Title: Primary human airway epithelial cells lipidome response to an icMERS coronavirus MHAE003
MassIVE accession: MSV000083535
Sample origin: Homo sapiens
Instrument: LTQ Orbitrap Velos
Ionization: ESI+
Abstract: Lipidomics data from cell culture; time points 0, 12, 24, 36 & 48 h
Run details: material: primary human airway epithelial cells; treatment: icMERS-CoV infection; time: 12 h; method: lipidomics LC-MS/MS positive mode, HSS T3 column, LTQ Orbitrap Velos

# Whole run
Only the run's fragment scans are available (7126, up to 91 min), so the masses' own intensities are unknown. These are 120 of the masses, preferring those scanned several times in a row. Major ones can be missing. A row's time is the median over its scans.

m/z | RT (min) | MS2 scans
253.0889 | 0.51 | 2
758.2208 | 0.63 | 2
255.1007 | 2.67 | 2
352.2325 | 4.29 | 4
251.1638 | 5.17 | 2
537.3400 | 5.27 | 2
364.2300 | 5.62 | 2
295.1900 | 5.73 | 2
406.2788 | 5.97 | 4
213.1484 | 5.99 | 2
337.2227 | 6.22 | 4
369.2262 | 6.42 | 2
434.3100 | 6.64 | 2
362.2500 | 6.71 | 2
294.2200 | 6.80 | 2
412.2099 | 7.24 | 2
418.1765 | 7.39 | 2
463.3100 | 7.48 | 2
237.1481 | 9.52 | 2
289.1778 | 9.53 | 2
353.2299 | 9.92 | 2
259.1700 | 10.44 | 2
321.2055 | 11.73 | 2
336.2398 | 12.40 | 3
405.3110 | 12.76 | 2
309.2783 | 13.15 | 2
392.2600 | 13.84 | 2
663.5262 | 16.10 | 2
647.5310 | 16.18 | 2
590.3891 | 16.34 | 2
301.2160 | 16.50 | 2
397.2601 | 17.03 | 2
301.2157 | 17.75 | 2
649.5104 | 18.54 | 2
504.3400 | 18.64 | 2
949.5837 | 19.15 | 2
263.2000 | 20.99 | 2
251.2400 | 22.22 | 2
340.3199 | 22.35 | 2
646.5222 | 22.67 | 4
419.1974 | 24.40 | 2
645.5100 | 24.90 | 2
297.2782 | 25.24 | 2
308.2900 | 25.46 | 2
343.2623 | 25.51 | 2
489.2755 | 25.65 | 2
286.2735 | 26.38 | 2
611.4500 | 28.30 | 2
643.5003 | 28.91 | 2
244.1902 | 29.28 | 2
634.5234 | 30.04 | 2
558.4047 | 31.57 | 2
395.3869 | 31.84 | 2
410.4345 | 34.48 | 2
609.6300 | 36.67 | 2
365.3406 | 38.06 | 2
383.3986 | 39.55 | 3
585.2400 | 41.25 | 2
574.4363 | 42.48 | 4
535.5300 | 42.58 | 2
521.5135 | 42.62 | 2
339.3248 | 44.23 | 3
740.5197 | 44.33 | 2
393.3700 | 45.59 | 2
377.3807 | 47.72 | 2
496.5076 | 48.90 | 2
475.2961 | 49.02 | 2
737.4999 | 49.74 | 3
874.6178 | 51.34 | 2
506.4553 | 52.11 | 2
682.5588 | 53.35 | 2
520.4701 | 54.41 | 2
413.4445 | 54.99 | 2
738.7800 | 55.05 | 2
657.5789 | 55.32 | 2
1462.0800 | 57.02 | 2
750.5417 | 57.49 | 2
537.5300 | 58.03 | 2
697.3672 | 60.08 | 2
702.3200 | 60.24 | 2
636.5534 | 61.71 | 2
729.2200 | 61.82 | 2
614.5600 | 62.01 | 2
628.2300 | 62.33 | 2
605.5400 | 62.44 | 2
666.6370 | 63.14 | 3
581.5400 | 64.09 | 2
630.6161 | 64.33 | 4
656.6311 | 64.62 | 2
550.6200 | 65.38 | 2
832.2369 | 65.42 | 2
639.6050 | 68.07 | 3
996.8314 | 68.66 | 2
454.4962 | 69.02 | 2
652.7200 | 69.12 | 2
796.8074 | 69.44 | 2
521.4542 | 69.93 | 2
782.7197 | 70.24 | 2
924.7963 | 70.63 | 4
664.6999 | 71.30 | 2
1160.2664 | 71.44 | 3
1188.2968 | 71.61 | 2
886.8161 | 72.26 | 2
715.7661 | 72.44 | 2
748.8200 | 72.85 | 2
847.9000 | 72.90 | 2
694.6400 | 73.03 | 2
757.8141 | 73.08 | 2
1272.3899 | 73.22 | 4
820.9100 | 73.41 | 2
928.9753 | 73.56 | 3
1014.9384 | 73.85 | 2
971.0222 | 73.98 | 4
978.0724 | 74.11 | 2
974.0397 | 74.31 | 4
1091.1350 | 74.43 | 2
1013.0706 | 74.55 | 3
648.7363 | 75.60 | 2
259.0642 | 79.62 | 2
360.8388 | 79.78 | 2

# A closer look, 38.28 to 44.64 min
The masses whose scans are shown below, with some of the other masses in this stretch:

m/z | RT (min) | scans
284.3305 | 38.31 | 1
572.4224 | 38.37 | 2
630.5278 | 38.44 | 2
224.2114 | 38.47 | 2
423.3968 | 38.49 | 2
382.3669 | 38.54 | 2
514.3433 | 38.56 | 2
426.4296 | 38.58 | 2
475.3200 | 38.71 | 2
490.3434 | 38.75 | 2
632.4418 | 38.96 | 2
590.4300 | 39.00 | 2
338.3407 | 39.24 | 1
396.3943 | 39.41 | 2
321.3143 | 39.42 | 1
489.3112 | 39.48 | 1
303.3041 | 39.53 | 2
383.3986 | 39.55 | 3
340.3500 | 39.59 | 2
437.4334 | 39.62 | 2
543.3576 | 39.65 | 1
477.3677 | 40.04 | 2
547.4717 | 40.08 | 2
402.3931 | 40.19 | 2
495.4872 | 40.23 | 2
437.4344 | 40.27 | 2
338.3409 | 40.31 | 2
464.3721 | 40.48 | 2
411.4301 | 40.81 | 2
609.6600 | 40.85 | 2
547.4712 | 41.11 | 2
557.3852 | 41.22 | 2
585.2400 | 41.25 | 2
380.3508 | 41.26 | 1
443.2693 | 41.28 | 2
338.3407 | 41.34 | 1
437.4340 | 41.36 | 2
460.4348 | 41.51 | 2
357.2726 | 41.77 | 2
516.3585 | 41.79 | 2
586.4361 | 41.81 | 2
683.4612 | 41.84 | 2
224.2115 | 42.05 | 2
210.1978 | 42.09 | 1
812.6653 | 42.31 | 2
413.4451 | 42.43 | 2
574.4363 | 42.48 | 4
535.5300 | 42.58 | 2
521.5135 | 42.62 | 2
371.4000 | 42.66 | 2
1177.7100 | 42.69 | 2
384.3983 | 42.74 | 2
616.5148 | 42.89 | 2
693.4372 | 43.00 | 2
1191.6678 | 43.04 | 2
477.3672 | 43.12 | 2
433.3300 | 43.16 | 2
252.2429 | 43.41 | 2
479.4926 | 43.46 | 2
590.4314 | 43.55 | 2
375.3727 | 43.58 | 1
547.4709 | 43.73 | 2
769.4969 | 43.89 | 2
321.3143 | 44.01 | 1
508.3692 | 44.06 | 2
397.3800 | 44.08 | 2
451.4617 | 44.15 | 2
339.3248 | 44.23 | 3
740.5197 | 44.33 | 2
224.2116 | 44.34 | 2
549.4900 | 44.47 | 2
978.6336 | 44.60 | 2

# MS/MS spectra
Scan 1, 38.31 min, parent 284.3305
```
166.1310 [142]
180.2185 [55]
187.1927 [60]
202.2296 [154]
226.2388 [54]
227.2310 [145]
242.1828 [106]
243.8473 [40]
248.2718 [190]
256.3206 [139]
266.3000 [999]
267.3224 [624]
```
Tentative composition C19H42N+. Some main peaks are unassigned, so the spectrum may be mixed.

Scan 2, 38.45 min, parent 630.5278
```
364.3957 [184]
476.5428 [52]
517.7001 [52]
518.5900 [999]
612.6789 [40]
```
Reads as inorganic or metal-containing ion. This scan alone may not settle the call.

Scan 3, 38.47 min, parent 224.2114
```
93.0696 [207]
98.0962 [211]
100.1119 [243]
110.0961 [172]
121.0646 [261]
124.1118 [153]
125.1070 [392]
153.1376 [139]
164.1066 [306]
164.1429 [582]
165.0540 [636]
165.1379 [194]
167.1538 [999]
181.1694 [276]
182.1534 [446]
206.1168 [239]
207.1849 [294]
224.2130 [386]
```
C13H26N3+; most likely C13H25N3 as [M+H]+. No structure assigned. This scan alone may not settle the call.
Fragment ions:
- 93.0696 = C7H9+
- 98.0962 = C6H12N+
- 100.1119 = C6H14N+
- 110.0961 = C7H12N+
- 124.1118 = C8H14N+
- 125.1070 = C7H13N2+ loss of C6H13N
- 153.1376 = C9H17N2+ loss of C4H9N
- 164.1429 = C11H18N+ loss of C2H8N2
- 165.1379 = C10H17N2+ loss of C3H9N
- 167.1538 = C10H19N2+ loss of C3H7N
- 181.1694 = C11H21N2+ loss of C2H5N
- 207.1849 = C13H23N2+ loss of NH3
- 224.2130 = C13H26N3+ (precursor)

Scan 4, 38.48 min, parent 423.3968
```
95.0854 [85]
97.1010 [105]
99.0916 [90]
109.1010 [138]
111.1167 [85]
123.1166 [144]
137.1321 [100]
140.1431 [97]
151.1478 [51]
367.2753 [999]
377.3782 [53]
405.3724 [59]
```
Low-mass fragments fit 151.1478 C11H19+, 140.1431 C9H18N+, 137.1321 C10H17+, 123.1166 C9H15+, 111.1167 C8H15+, 109.1010 C8H13+, 99.0916 C5H11N2+, 97.1010 C7H13+, 95.0854 C7H11+.

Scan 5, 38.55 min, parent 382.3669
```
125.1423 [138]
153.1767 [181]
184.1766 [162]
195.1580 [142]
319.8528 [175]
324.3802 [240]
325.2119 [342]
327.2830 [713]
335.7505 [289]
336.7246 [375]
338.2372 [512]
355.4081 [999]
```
Composition C24H48NO2+; not identified further. This scan alone may not settle the call. Some main peaks are unassigned, so the spectrum may be mixed.

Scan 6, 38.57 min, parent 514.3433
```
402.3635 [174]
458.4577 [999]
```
Tentative composition C31H49NO3P+. Another ion of the same compound would help confirm this. Some main peaks are unassigned, so the spectrum may be mixed.

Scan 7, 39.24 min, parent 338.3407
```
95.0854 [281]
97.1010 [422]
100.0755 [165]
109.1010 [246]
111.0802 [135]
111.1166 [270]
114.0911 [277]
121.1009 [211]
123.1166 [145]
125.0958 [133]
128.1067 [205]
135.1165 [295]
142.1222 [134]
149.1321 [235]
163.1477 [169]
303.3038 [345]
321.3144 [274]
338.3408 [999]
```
C22H44NO+; most likely C22H43NO as [M+H]+. No structure assigned.
Fragment ions:
- 95.0854 = C7H11+
- 97.1010 = C7H13+
- 100.0755 = C5H10NO+
- 109.1010 = C8H13+
- 111.0802 = C7H11O+
- 111.1166 = C8H15+
- 114.0911 = C6H12NO+
- 121.1009 = C9H13+
- 123.1166 = C9H15+
- 125.0958 = C8H13O+
- 128.1067 = C7H14NO+
- 135.1165 = C10H15+
- 142.1222 = C8H16NO+
- 149.1321 = C11H17+
- 163.1477 = C12H19+
- 303.3038 = C22H39+ loss of H2O + NH3
- 321.3144 = C22H41O+ loss of NH3
- 338.3408 = C22H44NO+ (precursor)

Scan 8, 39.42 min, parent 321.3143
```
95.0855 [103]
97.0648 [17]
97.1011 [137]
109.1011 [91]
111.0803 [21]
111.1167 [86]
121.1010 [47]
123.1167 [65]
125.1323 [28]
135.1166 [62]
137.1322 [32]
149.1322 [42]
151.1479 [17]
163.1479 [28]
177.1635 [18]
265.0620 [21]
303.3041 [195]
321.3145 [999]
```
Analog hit: Lactobacillic acid | CCCCCCC1CC1CCCCCCCCCC(=O)O | [M+H-H2O]+ | delta +42.0470 | +C3H6. (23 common, 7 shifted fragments) That gives C22H41O+.
Fragment ions:
- 95.0855 = C7H11+
- 97.0648 = C6H9O+
- 97.1011 = C7H13+
- 109.1011 = C8H13+
- 111.0803 = C7H11O+
- 111.1167 = C8H15+
- 121.1010 = C9H13+
- 123.1167 = C9H15+
- 125.1323 = C9H17+
- 135.1166 = C10H15+
- 137.1322 = C10H17+
- 149.1322 = C11H17+
- 151.1479 = C11H19+
- 163.1479 = C12H19+
- 177.1635 = C13H21+
- 303.3041 = C22H39+ loss of H2O
- 321.3145 = C22H41O+ (precursor)

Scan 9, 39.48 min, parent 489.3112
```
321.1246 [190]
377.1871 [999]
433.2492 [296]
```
C29H46O4P+; most likely C29H45O4P as [M+H]+. No structure assigned.
Chance of each structure for C29H45O4P [M+H]+:
- bis(2,4-ditert-butylphenyl) methyl phosphate, COP(=O)(Oc1ccc(C(C)(C)C)cc1C(C)(C)C)Oc1ccc(C(C)(C)C)cc1C(C)(C)C 31%
- not listed 69%
Fragment ions:
- 321.1246 = C17H22O4P+
- 377.1871 = C21H30O4P+
- 433.2492 = C25H38O4P+ loss of C4H8

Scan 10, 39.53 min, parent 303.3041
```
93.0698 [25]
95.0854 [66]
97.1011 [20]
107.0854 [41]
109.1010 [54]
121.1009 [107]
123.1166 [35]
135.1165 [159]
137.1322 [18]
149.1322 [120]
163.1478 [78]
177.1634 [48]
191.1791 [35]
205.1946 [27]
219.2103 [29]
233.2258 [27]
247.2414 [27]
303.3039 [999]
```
Composition C22H39+; not identified further.
Chance of each structure for C22H38 [M+H]+:
- CCC=CCC=CCC=CCC=CCCCCCCCCC (in silico) 11%
- not listed 89%
Fragment ions:
- 93.0698 = C7H9+
- 95.0854 = C7H11+
- 97.1011 = C7H13+
- 107.0854 = C8H11+
- 109.1010 = C8H13+
- 121.1009 = C9H13+
- 123.1166 = C9H15+
- 135.1165 = C10H15+
- 137.1322 = C10H17+
- 149.1322 = C11H17+
- 163.1478 = C12H19+
- 177.1634 = C13H21+
- 191.1791 = C14H23+
- 205.1946 = C15H25+ loss of C7H14
- 219.2103 = C16H27+ loss of C6H12
- 233.2258 = C17H29+ loss of C5H10
- 247.2414 = C18H31+ loss of C4H8
- 303.3039 = C22H39+ (precursor)

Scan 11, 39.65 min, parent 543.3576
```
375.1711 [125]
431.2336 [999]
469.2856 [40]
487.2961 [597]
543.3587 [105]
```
C33H52O4P+; most likely C33H51O4P as [M+H]+. No structure assigned.
Chance of each structure for C33H51O4P [M+H]+:
- CCC(C)OP1(=O)Oc2c(cc(C(C)(C)C)cc2C(C)(C)C)Cc2cc(C(C)(C)C)cc(C(C)(C)C)c2O1 14%
- not listed 86%
Fragment ions:
- 375.1711 = C21H28O4P+
- 431.2336 = C25H36O4P+
- 469.2856 = C29H42O3P+ loss of C4H10O
- 487.2961 = C29H44O4P+ loss of C4H8
- 543.3587 = C33H52O4P+ (precursor)

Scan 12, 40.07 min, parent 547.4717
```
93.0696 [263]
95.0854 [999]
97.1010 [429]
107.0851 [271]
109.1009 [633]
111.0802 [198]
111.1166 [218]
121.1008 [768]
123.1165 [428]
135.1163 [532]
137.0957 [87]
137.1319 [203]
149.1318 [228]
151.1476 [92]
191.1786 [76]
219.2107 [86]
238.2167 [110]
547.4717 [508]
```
C35H63O4+; most likely C35H64O5 as [M+H-H2O]+. No structure assigned. Likely class: Glycerolipids.
Fragment ions:
- 93.0696 = C7H9+
- 95.0854 = C7H11+
- 97.1010 = C7H13+
- 107.0851 = C8H11+
- 109.1009 = C8H13+
- 111.0802 = C7H11O+
- 111.1166 = C8H15+
- 121.1008 = C9H13+
- 123.1165 = C9H15+
- 135.1163 = C10H15+
- 137.0957 = C9H13O+
- 137.1319 = C10H17+
- 149.1318 = C11H17+
- 151.1476 = C11H19+
- 191.1786 = C14H23+
- 219.2107 = C16H27+
- 547.4717 = C35H63O4+ (precursor)

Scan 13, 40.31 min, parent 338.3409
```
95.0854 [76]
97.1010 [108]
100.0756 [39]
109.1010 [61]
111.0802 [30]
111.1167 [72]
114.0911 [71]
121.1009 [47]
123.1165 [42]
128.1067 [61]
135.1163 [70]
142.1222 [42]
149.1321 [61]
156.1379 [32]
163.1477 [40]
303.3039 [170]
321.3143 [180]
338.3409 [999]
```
C22H43NO, seen as [M+H]+: FA 22:1 amide.
Fragment ions:
- 97.1010 = C7H13+
- 109.1010 = C8H13+
- 111.1167 = C8H15+
- 114.0911 = C6H12NO+
- 121.1009 = C9H13+
- 123.1165 = C9H15+
- 128.1067 = C7H14NO+
- 135.1163 = C10H15+
- 142.1222 = C8H16NO+
- 149.1321 = C11H17+
- 156.1379 = C9H18NO+
- 163.1477 = C12H19+
- 303.3039 = C22H39+ loss of H2O + NH3
- 321.3143 = C22H41O+ loss of NH3
- 338.3409 = C22H44NO+ (precursor)

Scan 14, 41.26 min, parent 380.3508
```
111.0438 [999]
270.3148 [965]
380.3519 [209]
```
C24H46NO2+; most likely C24H45NO2 as [M+H]+. No structure assigned.
Chance of each structure for C24H45NO2 [M+H]+:
- CCCCCCCCCCCCCCCCCCNCc1ccc(CO)o1 (in silico) 23%
- not listed 77%
Fragment ions:
- 111.0438 = C6H7O2+
- 270.3148 = C18H40N+
- 380.3519 = C24H46NO2+ (precursor)

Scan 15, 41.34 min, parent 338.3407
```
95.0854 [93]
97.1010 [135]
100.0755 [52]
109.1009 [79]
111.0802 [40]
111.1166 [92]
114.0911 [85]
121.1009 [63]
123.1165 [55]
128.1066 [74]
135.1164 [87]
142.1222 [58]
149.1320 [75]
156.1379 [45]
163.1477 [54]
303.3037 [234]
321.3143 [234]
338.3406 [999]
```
Lipid FA 22:1 amide (C22H43NO, [M+H]+), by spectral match.
Fragment ions:
- 95.0854 = C7H11+
- 97.1010 = C7H13+
- 100.0755 = C5H10NO+
- 109.1009 = C8H13+
- 111.0802 = C7H11O+
- 111.1166 = C8H15+
- 114.0911 = C6H12NO+
- 121.1009 = C9H13+
- 123.1165 = C9H15+
- 128.1066 = C7H14NO+
- 135.1164 = C10H15+
- 142.1222 = C8H16NO+
- 149.1320 = C11H17+
- 156.1379 = C9H18NO+
- 163.1477 = C12H19+
- 303.3037 = C22H39+ loss of H2O + NH3
- 321.3143 = C22H41O+ loss of NH3
- 338.3406 = C22H44NO+ (precursor)

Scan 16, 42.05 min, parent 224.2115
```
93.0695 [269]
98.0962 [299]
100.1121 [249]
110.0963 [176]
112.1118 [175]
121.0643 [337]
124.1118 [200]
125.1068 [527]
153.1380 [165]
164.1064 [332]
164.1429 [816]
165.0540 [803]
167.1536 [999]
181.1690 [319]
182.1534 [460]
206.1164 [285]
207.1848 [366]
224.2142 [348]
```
C13H26N3+; most likely C13H25N3 as [M+H]+. No structure assigned. This scan alone may not settle the call.
Fragment ions:
- 93.0695 = C7H9+
- 98.0962 = C6H12N+
- 100.1121 = C6H14N+
- 110.0963 = C7H12N+
- 112.1118 = C7H14N+
- 124.1118 = C8H14N+
- 125.1068 = C7H13N2+ loss of C6H13N
- 153.1380 = C9H17N2+ loss of C4H9N
- 164.1429 = C11H18N+ loss of C2H8N2
- 167.1536 = C10H19N2+ loss of C3H7N
- 181.1690 = C11H21N2+ loss of C2H5N
- 207.1848 = C13H23N2+ loss of NH3
- 224.2142 = C13H26N3+ (precursor)

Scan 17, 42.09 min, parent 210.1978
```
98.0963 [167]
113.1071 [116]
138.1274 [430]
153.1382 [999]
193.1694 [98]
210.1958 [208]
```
Low-mass fragments fit 153.1382 C9H17N2+, 138.1274 C9H16N+, 113.1071 C6H13N2+, 98.0963 C6H12N+.

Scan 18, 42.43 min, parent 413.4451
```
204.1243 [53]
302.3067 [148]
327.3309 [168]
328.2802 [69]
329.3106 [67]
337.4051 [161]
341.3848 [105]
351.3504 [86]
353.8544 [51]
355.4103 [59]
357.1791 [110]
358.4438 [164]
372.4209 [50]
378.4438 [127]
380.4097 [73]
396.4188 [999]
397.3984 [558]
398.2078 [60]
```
Tentative composition C26H57N2O+. Some main peaks are unassigned, so the spectrum may be mixed.

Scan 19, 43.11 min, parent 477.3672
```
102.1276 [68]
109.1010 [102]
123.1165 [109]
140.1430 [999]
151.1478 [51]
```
Ranked ion formulas (unconfirmed): C28H49N2O4+ 0.59. If right, neutral C28H48N2O4, [M+H]+. If C28H49N2O4+: fragments: 151.1478 C11H19+, 140.1430 C9H18N+, 123.1165 C9H15+, 109.1010 C8H13+, 102.1276 C6H16N+.

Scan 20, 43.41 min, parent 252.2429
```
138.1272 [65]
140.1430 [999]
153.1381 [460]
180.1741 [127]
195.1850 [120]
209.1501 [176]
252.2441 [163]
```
C15H30N3+; most likely C15H29N3 as [M+H]+. No structure assigned.
Fragment ions:
- 138.1272 = C9H16N+
- 140.1430 = C9H18N+
- 153.1381 = C9H17N2+ loss of C6H13N
- 180.1741 = C12H22N+ loss of C3H8N2
- 195.1850 = C12H23N2+ loss of C3H7N
- 252.2441 = C15H30N3+ (precursor)

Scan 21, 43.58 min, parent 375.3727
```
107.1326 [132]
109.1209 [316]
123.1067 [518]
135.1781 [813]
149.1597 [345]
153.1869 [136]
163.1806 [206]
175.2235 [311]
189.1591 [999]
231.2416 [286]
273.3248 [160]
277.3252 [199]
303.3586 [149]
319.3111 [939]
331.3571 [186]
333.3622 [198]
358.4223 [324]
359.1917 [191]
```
Losses from the precursor: C2H2O to 333.3622, C4H8 to 319.3111.

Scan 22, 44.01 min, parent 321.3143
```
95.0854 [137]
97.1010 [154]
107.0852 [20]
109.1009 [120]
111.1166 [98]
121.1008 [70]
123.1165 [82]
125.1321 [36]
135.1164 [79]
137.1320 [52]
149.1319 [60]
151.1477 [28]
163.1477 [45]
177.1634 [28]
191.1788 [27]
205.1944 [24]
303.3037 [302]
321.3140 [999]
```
Composition C22H41O+; not identified further.
Fragment ions:
- 95.0854 = C7H11+
- 97.1010 = C7H13+
- 107.0852 = C8H11+
- 109.1009 = C8H13+
- 111.1166 = C8H15+
- 121.1008 = C9H13+
- 123.1165 = C9H15+
- 125.1321 = C9H17+
- 135.1164 = C10H15+
- 137.1320 = C10H17+
- 149.1319 = C11H17+
- 151.1477 = C11H19+
- 163.1477 = C12H19+
- 177.1634 = C13H21+
- 191.1788 = C14H23+
- 205.1944 = C15H25+
- 303.3037 = C22H39+ loss of H2O
- 321.3140 = C22H41O+ (precursor)

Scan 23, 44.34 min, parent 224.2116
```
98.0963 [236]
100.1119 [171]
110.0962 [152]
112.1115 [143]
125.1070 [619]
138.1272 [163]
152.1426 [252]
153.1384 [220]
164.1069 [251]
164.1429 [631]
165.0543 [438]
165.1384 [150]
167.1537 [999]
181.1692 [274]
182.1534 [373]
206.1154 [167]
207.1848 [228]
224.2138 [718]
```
C13H26N3+; most likely C13H25N3 as [M+H]+. No structure assigned. This scan alone may not settle the call.
Fragment ions:
- 98.0963 = C6H12N+
- 100.1119 = C6H14N+
- 110.0962 = C7H12N+
- 112.1115 = C7H14N+
- 125.1070 = C7H13N2+ loss of C6H13N
- 138.1272 = C9H16N+ loss of C4H10N2
- 152.1426 = C10H18N+ loss of C3H8N2
- 153.1384 = C9H17N2+ loss of C4H9N
- 164.1429 = C11H18N+ loss of C2H8N2
- 165.1384 = C10H17N2+ loss of C3H9N
- 167.1537 = C10H19N2+ loss of C3H7N
- 181.1692 = C11H21N2+ loss of C2H5N
- 207.1848 = C13H23N2+ loss of NH3
- 224.2138 = C13H26N3+ (precursor)

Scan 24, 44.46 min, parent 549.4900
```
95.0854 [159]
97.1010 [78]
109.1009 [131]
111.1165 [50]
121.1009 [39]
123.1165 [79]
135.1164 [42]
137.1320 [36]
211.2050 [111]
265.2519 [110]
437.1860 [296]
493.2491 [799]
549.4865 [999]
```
Tentative composition C35H65O4+.

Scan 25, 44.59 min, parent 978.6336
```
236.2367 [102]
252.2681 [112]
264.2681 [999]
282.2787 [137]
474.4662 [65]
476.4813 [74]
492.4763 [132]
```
C50H92NO17+; most likely C50H93NO18 as [M+H-H2O]+. No structure assigned.
Chance of each structure for C50H93NO18 [M+H-H2O]+:
- CCCCCCCCCCCCCC=CC(O)C(COC1OC(CO)C(OC2OC(CO)C(OC3OC(CO)C(O)C(O)C3O)C(O)C2O)C(O)C1O)NC(=O)CCCCCCCCCCCCC 24%
- iGb3Cer d18:1/14:0, CCCCCCCCCCCCCC=CC(O)C(COC1OC(CO)C(OC2OC(CO)C(O)C(OC3OC(CO)C(O)C(O)C3O)C2O)C(O)C1O)NC(=O)CCCCCCCCCCCCC 14%
- not listed 62%
Fragment ions:
- 236.2367 = C16H30N+
- 252.2681 = C17H34N+
- 264.2681 = C18H34N+
- 282.2787 = C18H36NO+
- 474.4662 = C32H60NO+
- 476.4813 = C32H62NO+
- 492.4763 = C32H62NO2+

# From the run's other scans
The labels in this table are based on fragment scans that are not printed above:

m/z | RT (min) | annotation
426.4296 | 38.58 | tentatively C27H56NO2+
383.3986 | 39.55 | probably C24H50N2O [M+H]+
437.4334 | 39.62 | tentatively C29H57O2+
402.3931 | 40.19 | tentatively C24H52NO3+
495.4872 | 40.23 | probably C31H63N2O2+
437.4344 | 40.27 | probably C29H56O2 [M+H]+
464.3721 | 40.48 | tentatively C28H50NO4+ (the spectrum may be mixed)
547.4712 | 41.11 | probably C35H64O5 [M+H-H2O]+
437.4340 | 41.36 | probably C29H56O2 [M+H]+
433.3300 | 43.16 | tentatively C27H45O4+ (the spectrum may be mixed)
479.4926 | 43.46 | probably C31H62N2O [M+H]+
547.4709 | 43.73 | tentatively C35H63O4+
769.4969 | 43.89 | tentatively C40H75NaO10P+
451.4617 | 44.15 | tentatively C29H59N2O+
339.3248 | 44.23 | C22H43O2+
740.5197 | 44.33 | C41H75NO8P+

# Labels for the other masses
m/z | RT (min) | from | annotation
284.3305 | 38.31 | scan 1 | tentatively C19H42N+ (the spectrum may be mixed)
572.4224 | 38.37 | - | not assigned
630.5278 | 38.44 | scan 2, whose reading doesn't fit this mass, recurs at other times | not assigned (perhaps background, or a peak's tail)
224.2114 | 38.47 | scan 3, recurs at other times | probably C13H25N3 [M+H]+ (perhaps background, or a peak's tail)
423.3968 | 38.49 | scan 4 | not assigned
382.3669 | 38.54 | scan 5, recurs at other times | probably C24H48NO2+ (the spectrum may be mixed) (perhaps background, or a peak's tail)
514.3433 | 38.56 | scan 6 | tentatively C31H49NO3P+ (the spectrum may be mixed)
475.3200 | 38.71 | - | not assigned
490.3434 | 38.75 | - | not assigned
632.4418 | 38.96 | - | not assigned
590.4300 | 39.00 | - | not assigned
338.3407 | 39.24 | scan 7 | probably C22H43NO [M+H]+
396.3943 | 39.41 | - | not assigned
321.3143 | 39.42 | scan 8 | C22H41O+
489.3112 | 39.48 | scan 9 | probably C29H45O4P [M+H]+
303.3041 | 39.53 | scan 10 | C22H39+
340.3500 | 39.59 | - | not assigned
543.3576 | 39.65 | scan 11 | probably C33H51O4P [M+H]+
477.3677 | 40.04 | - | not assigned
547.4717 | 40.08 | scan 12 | probably C35H64O5 [M+H-H2O]+
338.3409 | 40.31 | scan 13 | putatively FA 22:1 amide, C22H43NO [M+H]+, usually a lab contaminant
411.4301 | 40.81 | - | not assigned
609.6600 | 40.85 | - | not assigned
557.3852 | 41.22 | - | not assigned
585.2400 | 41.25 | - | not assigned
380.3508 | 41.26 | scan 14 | probably C24H45NO2 [M+H]+
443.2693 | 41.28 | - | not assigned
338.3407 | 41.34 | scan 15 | putatively FA 22:1 amide, C22H43NO [M+H]+, usually a lab contaminant
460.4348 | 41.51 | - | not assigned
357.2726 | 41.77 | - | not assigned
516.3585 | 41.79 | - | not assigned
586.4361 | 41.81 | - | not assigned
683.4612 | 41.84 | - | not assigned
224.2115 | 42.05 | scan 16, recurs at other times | probably C13H25N3 [M+H]+ (perhaps background, or a peak's tail)
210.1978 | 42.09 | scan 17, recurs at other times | not assigned (perhaps background, or a peak's tail)
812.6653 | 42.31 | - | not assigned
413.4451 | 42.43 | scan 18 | tentatively C26H57N2O+ (the spectrum may be mixed)
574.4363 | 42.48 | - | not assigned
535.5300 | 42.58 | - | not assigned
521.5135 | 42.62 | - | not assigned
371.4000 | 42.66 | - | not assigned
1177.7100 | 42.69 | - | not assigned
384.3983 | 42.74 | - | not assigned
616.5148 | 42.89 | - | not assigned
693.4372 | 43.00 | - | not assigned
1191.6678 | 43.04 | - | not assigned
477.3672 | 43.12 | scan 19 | not assigned
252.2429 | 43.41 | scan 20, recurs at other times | probably C15H29N3 [M+H]+ (perhaps background, or a peak's tail)
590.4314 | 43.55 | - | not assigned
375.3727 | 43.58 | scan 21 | not assigned
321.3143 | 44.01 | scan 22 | C22H41O+
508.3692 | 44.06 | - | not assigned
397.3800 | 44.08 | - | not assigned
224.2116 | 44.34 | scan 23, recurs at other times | probably C13H25N3 [M+H]+ (perhaps background, or a peak's tail)
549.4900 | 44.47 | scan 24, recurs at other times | tentatively C35H65O4+ (perhaps background, or a peak's tail)
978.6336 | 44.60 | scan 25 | probably C50H93NO18 [M+H-H2O]+